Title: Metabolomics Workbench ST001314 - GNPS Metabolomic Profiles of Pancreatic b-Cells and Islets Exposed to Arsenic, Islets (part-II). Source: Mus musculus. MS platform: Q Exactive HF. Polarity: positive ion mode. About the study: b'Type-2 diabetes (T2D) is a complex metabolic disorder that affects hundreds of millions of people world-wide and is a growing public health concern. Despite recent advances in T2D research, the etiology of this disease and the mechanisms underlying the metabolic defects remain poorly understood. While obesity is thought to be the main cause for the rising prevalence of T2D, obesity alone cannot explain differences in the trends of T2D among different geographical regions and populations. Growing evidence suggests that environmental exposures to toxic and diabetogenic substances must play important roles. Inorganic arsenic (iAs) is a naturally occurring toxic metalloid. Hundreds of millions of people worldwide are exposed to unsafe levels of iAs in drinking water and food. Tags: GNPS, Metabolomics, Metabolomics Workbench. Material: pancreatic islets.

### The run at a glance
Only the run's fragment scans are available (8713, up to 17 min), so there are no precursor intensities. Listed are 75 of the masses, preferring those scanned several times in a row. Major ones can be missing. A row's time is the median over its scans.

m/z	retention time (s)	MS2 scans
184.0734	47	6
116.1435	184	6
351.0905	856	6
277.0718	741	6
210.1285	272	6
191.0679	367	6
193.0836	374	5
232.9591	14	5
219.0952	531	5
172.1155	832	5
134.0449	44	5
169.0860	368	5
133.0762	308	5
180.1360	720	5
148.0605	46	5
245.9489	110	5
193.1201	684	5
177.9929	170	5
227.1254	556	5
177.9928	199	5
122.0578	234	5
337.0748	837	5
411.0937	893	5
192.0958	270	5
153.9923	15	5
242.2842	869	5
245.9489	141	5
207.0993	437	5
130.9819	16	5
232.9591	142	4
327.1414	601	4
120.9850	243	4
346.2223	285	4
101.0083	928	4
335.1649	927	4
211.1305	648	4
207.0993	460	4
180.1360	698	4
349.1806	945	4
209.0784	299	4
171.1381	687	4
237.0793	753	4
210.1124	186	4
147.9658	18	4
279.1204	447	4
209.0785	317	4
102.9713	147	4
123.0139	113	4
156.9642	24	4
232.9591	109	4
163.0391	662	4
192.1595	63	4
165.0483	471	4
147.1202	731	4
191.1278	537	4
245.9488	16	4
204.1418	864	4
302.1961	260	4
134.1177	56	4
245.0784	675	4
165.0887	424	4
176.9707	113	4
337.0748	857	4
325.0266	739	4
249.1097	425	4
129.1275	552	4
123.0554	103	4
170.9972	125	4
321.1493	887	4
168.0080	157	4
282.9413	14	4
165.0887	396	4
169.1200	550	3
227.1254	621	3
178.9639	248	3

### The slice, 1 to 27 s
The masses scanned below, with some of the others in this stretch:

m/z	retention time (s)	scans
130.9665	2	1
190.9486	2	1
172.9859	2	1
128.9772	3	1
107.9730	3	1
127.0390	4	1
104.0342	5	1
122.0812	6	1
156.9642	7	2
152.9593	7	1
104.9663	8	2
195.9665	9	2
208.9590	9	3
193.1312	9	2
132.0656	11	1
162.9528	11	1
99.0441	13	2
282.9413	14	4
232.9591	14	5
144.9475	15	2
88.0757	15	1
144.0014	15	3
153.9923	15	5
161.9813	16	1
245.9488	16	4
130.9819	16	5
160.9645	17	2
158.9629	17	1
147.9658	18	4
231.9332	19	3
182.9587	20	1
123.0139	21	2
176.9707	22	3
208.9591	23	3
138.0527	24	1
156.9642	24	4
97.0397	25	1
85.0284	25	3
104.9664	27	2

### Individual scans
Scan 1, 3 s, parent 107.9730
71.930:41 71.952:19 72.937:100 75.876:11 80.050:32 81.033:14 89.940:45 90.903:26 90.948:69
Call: Reads as inorganic or metal-containing ion.

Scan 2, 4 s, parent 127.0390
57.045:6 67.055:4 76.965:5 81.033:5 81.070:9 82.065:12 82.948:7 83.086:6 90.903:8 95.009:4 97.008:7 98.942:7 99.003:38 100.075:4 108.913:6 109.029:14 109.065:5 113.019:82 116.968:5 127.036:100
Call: Losses from the precursor: H2O to 109.029.

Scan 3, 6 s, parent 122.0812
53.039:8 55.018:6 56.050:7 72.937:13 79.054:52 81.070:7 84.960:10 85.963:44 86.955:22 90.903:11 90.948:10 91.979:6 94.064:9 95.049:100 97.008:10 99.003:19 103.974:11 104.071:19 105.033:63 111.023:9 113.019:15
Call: The ion is C4H12NO3+. Another ion of the same compound would help confirm this. Some main peaks are unassigned, so the spectrum may be mixed.

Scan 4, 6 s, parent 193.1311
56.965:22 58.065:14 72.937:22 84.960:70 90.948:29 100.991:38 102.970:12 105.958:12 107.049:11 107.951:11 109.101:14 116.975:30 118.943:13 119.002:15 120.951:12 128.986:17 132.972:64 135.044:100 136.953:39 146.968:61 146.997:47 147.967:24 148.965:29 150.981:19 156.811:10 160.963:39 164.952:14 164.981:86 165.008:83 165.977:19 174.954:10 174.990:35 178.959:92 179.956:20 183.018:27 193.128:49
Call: Unassigned.

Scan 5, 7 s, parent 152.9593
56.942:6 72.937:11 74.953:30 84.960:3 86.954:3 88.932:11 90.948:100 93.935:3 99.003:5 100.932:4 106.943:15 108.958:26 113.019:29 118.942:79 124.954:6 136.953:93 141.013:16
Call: Reads as inorganic or metal-containing ion.

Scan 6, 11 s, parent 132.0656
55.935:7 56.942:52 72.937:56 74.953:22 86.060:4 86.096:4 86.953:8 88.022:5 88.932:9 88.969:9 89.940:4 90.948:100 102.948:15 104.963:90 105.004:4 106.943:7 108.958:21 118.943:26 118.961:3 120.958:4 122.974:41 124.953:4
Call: Reads as inorganic or metal-containing ion.

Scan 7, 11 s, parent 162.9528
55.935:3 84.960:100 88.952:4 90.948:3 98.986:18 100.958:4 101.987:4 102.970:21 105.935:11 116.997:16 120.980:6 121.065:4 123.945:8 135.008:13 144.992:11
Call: Reads as inorganic or metal-containing ion.

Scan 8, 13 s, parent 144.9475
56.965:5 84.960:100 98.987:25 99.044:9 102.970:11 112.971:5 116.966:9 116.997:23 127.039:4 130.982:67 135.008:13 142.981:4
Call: Reads as inorganic or metal-containing ion.

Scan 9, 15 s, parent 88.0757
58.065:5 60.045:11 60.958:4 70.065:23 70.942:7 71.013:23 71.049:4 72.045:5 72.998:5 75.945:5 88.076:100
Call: C4H10NO+; most likely C4H9NO as [M+H]+. No structure assigned.
Assigned peaks:
- 58.065: C3H8N+ loss of CH2O
- 60.045: C2H6NO+ loss of C2H4
- 70.065: C4H8N+ loss of H2O
- 71.049: C4H7O+ loss of NH3
- 72.045: C3H6NO+ loss of CH4
- 88.076: precursor
Structure candidates for C4H9NO [M+H]+, most likely first:
- 31% Dimethylacetamide, CC(=O)N(C)C
- 6% Isobutyramide, CC(C)C(N)=O
- 63% not listed

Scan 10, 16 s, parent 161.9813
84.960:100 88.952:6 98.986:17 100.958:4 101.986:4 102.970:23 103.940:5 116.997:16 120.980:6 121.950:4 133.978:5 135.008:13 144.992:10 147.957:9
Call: Reads as inorganic or metal-containing ion.

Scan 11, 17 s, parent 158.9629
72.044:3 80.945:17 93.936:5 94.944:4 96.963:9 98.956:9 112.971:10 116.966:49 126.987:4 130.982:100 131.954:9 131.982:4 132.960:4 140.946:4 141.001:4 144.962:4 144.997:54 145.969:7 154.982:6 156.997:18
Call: Reads as salt cluster ion.

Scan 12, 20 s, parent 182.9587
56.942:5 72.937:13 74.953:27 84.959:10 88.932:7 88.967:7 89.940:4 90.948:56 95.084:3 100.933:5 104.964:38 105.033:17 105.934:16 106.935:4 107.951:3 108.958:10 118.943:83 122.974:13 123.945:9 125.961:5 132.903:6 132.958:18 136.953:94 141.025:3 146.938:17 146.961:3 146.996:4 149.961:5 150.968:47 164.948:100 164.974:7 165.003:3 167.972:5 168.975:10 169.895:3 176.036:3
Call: Reads as inorganic or metal-containing ion.

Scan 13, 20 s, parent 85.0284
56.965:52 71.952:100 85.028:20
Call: C4H5O2+; most likely C4H4O2 as [M+H]+. No structure assigned.

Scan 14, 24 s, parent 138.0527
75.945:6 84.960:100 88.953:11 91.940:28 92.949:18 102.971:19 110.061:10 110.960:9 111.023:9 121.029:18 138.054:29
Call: Tentative composition C5H9NNaO2+. Another ion of the same compound would help confirm this. Some main peaks are unassigned, so the spectrum may be mixed.

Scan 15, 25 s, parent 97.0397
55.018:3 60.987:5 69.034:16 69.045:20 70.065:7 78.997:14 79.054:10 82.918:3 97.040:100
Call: C4H5N2O+; most likely C4H4N2O as [M+H]+. No structure assigned.

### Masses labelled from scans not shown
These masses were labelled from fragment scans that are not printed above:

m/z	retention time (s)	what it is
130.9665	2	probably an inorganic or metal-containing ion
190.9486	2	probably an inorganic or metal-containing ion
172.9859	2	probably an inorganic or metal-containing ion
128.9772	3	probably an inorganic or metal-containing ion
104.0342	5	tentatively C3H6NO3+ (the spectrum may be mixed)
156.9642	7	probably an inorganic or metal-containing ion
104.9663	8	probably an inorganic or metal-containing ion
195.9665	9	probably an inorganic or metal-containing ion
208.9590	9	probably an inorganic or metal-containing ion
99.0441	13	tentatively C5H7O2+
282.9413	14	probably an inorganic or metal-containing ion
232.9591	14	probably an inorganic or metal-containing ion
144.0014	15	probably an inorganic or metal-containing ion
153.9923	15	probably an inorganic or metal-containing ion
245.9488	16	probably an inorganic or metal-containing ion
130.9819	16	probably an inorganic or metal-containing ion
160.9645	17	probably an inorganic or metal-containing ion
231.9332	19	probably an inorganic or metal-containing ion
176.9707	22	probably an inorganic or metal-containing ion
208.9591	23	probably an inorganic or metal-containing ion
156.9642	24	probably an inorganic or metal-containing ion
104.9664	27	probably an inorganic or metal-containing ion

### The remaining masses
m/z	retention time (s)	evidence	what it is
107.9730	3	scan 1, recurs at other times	probably an inorganic or metal-containing ion (perhaps background, or a peak's tail)
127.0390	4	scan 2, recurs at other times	unlabelled (perhaps background, or a peak's tail)
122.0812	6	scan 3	probably C4H12NO3+ (the spectrum may be mixed)
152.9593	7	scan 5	probably an inorganic or metal-containing ion
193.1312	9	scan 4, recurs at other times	unlabelled (perhaps background, or a peak's tail)
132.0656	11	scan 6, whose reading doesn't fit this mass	unlabelled
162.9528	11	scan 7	probably an inorganic or metal-containing ion
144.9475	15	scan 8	probably an inorganic or metal-containing ion
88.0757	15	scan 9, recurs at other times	probably C4H9NO [M+H]+ (perhaps background, or a peak's tail)
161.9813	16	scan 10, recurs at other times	probably an inorganic or metal-containing ion (perhaps background, or a peak's tail)
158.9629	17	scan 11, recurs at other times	probably a salt cluster ion (perhaps background, or a peak's tail)
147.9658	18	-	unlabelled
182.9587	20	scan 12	probably an inorganic or metal-containing ion
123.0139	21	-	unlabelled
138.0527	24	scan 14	tentatively C5H9NNaO2+ (the spectrum may be mixed)
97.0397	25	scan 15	probably C4H4N2O [M+H]+
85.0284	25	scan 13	probably C4H4O2 [M+H]+